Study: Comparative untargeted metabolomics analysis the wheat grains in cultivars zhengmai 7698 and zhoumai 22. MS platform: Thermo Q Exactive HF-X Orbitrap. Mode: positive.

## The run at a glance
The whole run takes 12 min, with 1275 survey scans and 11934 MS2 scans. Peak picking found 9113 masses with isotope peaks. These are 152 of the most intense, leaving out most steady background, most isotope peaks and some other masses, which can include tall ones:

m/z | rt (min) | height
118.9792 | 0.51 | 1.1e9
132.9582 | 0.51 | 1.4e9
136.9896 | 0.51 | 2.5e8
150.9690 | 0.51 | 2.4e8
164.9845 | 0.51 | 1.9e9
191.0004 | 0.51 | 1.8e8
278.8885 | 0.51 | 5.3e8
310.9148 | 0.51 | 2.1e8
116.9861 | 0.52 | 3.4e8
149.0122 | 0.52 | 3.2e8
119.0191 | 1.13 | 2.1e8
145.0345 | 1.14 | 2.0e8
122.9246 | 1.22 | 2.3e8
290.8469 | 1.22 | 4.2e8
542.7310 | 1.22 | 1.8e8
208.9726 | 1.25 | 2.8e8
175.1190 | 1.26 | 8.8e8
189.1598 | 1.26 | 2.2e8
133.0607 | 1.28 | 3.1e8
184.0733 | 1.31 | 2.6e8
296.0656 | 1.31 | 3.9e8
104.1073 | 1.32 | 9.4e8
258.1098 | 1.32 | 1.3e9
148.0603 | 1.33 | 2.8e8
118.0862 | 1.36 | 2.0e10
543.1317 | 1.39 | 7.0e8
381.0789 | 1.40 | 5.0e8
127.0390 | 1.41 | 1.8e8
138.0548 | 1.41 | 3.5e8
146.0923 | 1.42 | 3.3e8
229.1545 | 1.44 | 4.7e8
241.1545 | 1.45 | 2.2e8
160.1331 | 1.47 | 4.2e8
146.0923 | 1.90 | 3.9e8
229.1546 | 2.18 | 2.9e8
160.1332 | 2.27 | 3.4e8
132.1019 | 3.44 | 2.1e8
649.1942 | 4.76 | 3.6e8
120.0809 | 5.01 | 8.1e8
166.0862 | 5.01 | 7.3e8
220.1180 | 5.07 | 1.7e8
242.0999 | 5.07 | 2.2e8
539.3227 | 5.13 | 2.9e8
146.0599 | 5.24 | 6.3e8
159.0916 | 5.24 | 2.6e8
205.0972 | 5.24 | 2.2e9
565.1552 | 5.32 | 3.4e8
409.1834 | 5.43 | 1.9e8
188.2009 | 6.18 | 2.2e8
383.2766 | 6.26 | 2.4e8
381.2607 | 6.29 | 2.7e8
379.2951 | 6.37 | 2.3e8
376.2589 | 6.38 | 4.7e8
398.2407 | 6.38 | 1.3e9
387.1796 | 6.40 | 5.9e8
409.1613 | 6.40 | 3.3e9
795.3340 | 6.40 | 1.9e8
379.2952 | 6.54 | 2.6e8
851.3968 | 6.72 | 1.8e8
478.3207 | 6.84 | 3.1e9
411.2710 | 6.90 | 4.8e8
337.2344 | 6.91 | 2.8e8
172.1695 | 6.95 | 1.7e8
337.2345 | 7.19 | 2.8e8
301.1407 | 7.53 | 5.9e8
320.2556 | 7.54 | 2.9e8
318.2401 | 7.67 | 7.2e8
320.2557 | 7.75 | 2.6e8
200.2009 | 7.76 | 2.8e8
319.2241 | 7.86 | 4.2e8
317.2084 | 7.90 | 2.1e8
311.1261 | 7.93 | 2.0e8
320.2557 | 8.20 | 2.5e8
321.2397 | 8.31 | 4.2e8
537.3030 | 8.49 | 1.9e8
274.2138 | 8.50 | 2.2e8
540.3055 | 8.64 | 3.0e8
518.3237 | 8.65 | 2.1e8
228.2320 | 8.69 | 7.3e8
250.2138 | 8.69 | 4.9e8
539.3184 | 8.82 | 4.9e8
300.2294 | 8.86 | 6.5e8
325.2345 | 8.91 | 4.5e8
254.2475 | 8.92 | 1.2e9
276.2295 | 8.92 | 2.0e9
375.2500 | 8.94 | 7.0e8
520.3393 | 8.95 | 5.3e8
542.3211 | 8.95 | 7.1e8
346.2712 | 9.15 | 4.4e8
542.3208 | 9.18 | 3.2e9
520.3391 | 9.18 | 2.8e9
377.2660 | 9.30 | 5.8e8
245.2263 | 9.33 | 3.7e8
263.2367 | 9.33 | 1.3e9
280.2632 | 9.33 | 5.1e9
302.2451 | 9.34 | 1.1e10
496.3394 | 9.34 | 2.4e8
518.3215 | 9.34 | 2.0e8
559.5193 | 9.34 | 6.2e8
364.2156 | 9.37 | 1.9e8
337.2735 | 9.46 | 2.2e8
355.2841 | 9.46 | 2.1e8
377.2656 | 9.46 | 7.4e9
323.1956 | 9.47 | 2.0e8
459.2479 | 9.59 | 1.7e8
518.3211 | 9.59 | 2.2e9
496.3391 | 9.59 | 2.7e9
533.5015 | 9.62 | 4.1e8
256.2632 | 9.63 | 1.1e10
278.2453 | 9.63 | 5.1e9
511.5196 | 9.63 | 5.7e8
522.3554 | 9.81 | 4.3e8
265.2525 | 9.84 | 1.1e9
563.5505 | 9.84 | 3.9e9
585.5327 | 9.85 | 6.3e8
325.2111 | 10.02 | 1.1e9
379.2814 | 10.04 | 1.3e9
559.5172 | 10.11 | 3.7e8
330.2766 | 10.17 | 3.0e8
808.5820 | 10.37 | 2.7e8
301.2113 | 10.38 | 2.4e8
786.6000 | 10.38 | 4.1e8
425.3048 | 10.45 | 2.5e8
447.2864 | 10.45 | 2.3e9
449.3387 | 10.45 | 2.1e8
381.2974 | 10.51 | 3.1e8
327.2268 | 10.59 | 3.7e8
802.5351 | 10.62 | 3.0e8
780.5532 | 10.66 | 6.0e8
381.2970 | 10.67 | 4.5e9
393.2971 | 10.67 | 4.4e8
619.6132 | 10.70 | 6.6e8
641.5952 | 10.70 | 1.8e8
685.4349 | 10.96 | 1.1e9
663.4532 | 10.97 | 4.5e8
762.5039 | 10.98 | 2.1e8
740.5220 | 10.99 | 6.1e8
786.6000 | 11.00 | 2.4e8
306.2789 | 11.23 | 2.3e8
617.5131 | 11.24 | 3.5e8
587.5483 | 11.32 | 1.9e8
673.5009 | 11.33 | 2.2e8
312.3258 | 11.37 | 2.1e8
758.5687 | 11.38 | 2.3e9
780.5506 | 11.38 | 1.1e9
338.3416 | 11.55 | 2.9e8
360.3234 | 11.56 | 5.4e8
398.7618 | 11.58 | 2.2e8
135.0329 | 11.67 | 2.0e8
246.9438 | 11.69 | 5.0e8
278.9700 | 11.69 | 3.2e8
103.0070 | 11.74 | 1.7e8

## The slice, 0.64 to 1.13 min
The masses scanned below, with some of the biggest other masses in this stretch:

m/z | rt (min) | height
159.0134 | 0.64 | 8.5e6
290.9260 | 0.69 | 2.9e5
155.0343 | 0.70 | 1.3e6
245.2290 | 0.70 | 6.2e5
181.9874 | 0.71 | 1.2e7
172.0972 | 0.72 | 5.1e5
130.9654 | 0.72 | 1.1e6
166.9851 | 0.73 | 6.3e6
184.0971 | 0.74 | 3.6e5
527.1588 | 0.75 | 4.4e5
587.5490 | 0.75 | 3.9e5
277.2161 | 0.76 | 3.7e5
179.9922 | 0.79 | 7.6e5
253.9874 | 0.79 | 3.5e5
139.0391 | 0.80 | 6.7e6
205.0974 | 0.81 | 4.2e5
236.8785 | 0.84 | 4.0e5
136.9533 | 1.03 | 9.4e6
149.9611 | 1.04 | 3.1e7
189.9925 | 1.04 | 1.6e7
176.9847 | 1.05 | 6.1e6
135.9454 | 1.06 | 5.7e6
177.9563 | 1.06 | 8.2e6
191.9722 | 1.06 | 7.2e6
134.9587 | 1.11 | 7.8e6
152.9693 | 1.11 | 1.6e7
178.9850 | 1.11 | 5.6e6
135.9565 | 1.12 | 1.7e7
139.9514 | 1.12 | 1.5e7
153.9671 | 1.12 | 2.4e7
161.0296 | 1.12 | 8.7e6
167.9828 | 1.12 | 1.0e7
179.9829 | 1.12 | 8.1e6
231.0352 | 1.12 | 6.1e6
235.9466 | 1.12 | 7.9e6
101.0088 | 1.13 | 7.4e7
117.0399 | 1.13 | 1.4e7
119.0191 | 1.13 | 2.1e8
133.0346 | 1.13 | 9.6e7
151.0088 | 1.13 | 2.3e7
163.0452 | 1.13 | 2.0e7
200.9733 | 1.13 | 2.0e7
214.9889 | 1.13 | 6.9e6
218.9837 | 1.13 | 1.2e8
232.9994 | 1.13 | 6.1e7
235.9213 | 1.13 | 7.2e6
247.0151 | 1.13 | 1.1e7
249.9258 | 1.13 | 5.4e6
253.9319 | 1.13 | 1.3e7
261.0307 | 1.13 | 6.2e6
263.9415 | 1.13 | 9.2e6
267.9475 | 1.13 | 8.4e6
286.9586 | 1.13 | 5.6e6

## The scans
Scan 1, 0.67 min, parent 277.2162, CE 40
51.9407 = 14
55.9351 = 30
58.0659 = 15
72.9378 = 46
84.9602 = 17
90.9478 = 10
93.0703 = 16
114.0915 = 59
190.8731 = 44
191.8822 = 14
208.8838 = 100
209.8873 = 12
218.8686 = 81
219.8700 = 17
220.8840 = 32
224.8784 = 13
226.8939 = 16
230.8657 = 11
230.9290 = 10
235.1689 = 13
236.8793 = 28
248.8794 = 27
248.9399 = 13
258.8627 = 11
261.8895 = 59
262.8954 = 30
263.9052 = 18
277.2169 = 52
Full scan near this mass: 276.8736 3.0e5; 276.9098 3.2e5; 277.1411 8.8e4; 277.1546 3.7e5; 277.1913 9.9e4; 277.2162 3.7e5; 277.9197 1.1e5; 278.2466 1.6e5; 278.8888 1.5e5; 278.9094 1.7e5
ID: Reads as inorganic or metal-containing ion. Estimated probability 0.80. The spectrum may be mixed.

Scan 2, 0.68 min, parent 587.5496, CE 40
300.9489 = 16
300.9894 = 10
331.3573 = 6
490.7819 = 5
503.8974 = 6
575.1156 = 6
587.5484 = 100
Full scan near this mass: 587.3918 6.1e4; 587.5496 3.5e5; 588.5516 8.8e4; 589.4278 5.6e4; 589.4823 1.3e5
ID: Ion formula probably C36H72N2NaO2+. This ion alone may not settle the call.

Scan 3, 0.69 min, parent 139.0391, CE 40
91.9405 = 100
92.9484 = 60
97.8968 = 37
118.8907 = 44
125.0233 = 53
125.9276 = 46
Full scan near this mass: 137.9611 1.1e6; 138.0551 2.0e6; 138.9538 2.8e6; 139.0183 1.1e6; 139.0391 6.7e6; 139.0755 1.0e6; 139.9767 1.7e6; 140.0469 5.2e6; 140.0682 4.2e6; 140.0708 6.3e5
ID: Ion formula probably C7H7O3+. A better scan would help confirm this. Much of the strong signal is not assigned to this ion. The spectrum may be mixed.

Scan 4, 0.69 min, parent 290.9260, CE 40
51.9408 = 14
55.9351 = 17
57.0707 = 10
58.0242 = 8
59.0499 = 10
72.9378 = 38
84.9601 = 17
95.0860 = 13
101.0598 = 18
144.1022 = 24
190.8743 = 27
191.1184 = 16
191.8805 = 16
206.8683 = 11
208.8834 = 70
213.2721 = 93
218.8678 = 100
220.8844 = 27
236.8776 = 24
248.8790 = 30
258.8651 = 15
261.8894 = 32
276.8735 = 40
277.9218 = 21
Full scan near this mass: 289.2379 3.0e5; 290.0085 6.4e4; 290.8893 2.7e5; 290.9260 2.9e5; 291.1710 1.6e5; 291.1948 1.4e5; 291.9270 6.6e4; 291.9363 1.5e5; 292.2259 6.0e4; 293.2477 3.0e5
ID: Reads as inorganic or metal-containing ion. Estimated probability 0.80. The spectrum may be mixed.

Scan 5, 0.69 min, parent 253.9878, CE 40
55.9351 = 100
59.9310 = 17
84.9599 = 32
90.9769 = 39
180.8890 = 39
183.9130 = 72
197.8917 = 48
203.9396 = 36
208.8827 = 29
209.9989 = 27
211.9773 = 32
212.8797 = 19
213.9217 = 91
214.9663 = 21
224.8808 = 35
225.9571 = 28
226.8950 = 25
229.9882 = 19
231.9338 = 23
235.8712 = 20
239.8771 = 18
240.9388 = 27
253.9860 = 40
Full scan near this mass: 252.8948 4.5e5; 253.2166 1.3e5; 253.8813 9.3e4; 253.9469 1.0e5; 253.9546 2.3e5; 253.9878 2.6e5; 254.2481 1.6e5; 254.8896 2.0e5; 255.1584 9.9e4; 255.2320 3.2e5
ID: Reads as inorganic or metal-containing ion. Estimated probability 0.80. The spectrum may be mixed.

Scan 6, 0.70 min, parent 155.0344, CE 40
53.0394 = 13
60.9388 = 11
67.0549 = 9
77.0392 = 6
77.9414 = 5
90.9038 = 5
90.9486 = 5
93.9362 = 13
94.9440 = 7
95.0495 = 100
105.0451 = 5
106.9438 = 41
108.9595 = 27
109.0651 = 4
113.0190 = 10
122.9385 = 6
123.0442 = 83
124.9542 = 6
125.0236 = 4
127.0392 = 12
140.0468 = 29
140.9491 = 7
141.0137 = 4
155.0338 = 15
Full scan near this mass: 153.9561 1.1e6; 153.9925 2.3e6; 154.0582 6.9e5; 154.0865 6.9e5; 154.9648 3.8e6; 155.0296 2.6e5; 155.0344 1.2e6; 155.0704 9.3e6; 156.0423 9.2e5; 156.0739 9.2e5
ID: Likely formula C7H6O4 ([M+H]+, ion C7H7O4+). The spectrum may be mixed.

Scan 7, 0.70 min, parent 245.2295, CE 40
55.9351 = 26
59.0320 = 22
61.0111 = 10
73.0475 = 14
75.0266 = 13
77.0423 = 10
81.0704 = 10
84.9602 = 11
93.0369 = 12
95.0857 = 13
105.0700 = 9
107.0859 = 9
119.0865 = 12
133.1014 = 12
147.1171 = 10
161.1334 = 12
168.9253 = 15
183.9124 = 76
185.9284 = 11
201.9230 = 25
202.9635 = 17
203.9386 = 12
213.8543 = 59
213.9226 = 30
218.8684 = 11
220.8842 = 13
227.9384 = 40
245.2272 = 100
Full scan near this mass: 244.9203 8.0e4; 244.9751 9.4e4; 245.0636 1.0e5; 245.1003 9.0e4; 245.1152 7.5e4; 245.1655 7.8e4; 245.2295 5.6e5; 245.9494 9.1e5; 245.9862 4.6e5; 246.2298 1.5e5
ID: Unassigned. The spectrum may be mixed.

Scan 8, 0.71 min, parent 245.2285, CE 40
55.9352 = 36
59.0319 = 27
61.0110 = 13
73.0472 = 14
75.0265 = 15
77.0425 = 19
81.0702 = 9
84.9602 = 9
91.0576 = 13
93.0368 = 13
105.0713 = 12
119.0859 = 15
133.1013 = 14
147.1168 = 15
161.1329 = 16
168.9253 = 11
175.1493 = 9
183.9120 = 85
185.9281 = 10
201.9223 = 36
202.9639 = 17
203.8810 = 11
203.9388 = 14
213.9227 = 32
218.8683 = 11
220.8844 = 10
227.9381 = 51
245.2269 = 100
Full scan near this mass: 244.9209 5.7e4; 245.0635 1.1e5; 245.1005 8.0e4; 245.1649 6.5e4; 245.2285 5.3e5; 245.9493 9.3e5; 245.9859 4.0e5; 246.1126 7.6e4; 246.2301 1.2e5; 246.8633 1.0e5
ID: Small ions: 161.1329 C12H17+, 133.1013 C10H13+, 119.0859 C9H11+, 81.0702 C6H9+. The spectrum may be mixed.

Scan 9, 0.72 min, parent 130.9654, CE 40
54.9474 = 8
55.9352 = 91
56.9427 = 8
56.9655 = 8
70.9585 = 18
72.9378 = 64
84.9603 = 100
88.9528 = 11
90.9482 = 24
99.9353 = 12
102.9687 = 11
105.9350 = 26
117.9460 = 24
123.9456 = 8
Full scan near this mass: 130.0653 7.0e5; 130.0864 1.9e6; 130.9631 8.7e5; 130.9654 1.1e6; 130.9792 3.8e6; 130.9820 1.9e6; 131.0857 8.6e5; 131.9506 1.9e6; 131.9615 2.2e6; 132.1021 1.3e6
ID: Reads as inorganic or metal-containing ion. Estimated probability 0.80. The spectrum may be mixed.

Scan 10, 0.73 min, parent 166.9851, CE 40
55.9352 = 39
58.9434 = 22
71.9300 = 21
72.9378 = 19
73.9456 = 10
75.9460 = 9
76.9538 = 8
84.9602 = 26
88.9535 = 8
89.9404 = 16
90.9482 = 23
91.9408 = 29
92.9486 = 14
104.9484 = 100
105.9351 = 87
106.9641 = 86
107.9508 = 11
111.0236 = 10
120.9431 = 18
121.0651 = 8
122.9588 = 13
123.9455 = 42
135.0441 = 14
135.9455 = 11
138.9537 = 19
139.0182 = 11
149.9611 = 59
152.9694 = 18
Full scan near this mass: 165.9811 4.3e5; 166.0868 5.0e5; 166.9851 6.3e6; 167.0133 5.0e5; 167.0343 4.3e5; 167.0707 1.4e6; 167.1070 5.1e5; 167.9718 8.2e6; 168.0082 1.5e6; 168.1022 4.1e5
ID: Reads as inorganic or metal-containing ion. Estimated probability 0.80.

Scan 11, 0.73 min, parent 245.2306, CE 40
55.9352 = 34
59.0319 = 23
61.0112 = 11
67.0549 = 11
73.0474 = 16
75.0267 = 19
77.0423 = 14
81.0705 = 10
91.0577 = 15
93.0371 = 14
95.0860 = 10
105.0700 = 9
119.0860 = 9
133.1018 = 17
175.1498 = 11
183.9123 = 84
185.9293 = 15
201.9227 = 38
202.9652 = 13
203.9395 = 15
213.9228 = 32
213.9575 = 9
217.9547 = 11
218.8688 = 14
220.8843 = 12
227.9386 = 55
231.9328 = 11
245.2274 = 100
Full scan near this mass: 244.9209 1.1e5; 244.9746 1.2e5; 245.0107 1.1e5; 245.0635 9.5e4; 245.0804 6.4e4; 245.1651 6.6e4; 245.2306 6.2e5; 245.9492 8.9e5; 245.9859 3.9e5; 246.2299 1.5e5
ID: No annotation. The spectrum may be mixed.

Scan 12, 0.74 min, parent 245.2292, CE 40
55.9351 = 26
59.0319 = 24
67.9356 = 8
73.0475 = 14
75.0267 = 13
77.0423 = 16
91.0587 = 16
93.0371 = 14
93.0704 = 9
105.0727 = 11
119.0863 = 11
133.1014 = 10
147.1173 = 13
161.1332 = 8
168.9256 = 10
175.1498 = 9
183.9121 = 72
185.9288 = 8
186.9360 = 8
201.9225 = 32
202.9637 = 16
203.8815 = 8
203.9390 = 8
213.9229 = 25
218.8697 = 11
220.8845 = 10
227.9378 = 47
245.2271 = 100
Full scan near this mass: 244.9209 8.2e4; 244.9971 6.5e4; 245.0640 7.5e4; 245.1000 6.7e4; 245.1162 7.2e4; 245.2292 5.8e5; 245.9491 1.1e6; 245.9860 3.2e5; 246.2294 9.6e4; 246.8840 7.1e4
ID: Small ions: 119.0863 C9H11+. The spectrum may be mixed.

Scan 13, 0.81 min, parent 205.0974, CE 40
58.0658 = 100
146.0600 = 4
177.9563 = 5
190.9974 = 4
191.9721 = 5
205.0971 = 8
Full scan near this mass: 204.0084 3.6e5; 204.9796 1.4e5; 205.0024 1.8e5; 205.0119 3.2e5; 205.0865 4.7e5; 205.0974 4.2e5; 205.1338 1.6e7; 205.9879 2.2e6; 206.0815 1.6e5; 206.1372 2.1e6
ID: Composition C11H13N2O2+; not identified further. Estimated probability 0.95.
Peak formulas, by exact mass:
  58.0658 C3H8N+
  146.0600 C9H8NO+
  205.0971 C11H13N2O2+ precursor

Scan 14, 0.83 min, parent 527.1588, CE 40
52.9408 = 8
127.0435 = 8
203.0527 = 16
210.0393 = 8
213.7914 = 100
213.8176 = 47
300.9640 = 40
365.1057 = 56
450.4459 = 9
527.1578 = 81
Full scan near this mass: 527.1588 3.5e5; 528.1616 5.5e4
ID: Likely formula C18H32O16 ([M+Na]+, ion C18H32NaO16+).

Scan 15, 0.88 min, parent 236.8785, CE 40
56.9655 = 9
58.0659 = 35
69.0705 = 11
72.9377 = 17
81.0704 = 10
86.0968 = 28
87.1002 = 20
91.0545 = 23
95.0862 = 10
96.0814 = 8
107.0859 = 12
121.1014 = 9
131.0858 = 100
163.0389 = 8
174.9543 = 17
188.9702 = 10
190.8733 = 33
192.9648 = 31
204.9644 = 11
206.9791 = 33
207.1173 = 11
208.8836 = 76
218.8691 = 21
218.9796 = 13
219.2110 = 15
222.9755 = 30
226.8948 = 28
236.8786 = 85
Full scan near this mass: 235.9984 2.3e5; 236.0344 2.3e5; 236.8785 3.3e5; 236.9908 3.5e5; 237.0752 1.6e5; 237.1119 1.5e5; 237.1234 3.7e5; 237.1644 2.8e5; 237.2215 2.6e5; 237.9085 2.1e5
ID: Neutral losses: CO to 208.8836, CH2O2 to 190.8733. The spectrum may be mixed.

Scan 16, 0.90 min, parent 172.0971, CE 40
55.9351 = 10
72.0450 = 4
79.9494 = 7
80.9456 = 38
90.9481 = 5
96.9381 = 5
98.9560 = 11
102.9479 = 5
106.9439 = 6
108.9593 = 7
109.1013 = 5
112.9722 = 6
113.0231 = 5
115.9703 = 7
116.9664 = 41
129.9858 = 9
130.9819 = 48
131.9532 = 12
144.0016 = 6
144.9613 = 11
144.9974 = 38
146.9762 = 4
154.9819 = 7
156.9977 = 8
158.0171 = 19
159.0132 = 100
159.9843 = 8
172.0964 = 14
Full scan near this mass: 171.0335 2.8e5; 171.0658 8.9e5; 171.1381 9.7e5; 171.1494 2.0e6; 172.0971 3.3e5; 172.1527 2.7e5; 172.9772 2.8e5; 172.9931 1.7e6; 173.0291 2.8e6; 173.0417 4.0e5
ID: Ion formula probably C8H14NO3+. This ion alone may not settle the call. Much of the strong signal is not assigned to this ion. The spectrum may be mixed.

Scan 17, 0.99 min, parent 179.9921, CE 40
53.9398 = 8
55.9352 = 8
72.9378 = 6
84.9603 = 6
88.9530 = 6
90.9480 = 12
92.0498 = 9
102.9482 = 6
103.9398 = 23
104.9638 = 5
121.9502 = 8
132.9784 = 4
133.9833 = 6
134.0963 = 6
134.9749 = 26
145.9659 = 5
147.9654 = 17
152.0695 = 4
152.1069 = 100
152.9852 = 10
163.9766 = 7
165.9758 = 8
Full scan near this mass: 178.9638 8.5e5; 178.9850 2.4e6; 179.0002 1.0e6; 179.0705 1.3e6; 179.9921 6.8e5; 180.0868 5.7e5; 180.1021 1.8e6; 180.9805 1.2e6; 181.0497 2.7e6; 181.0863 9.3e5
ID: Reads as inorganic or metal-containing ion. Estimated probability 0.80. The spectrum may be mixed.

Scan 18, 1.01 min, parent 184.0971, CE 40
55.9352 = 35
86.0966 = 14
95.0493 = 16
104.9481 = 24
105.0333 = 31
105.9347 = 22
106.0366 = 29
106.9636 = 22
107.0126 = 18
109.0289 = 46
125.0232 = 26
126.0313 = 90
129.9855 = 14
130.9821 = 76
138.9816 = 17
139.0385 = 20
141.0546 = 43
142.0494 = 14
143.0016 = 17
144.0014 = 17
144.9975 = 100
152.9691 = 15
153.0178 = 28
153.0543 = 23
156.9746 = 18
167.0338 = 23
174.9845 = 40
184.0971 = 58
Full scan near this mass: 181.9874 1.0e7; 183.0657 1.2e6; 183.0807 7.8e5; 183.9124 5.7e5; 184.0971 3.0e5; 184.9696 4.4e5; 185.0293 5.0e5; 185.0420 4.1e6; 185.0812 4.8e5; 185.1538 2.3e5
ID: Ion formula probably C9H14NO3+. The spectrum may be mixed.

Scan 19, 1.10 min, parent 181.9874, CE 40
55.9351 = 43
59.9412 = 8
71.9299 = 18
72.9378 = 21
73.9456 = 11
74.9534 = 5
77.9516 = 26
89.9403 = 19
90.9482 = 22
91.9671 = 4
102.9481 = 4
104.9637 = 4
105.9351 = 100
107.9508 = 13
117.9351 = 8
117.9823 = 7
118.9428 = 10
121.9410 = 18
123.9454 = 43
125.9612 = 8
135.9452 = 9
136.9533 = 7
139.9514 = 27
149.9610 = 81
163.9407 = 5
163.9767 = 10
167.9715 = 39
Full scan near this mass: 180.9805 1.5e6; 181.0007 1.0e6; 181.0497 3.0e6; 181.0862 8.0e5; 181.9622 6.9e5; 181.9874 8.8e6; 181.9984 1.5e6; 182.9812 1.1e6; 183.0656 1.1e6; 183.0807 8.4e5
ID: Reads as inorganic or metal-containing ion. Estimated probability 0.80.

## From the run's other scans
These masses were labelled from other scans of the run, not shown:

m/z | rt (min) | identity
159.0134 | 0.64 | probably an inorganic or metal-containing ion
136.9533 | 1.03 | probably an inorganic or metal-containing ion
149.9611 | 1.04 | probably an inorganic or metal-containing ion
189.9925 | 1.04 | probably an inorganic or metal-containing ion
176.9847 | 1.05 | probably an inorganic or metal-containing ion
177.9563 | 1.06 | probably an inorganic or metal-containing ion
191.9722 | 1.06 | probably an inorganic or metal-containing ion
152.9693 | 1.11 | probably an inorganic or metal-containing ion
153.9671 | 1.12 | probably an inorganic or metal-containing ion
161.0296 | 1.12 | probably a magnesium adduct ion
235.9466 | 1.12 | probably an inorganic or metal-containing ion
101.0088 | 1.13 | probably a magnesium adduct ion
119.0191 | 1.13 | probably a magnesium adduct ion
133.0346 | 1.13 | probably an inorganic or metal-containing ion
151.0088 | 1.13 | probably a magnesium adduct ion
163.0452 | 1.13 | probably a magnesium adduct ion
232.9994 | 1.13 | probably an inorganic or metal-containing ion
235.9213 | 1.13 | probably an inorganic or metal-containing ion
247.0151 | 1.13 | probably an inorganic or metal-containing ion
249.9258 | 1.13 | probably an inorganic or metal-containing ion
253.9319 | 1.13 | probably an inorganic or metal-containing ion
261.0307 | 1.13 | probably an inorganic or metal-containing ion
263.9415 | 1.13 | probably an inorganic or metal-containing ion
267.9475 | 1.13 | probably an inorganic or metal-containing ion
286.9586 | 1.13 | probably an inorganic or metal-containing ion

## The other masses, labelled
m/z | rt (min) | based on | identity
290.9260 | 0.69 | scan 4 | probably an inorganic or metal-containing ion
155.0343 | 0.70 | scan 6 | probably C7H6O4 [M+H]+ (the spectrum may be mixed)
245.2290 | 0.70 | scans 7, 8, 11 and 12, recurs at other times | unknown (perhaps background, or a peak's tail)
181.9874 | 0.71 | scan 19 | probably an inorganic or metal-containing ion
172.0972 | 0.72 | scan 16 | tentatively C8H14NO3+ (the spectrum may be mixed)
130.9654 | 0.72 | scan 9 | probably an inorganic or metal-containing ion
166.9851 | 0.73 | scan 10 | probably an inorganic or metal-containing ion
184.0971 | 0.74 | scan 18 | tentatively C9H14NO3+ (the spectrum may be mixed)
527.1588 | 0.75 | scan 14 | probably C18H32O16 [M+Na]+
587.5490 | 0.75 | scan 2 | tentatively C36H72N2NaO2+
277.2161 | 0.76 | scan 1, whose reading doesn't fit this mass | unknown
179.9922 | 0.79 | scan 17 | probably an inorganic or metal-containing ion
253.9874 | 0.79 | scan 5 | probably an inorganic or metal-containing ion
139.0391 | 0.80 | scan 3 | tentatively C7H7O3+ (the spectrum may be mixed)
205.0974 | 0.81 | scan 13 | C11H13N2O2+
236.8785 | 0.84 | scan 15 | unknown
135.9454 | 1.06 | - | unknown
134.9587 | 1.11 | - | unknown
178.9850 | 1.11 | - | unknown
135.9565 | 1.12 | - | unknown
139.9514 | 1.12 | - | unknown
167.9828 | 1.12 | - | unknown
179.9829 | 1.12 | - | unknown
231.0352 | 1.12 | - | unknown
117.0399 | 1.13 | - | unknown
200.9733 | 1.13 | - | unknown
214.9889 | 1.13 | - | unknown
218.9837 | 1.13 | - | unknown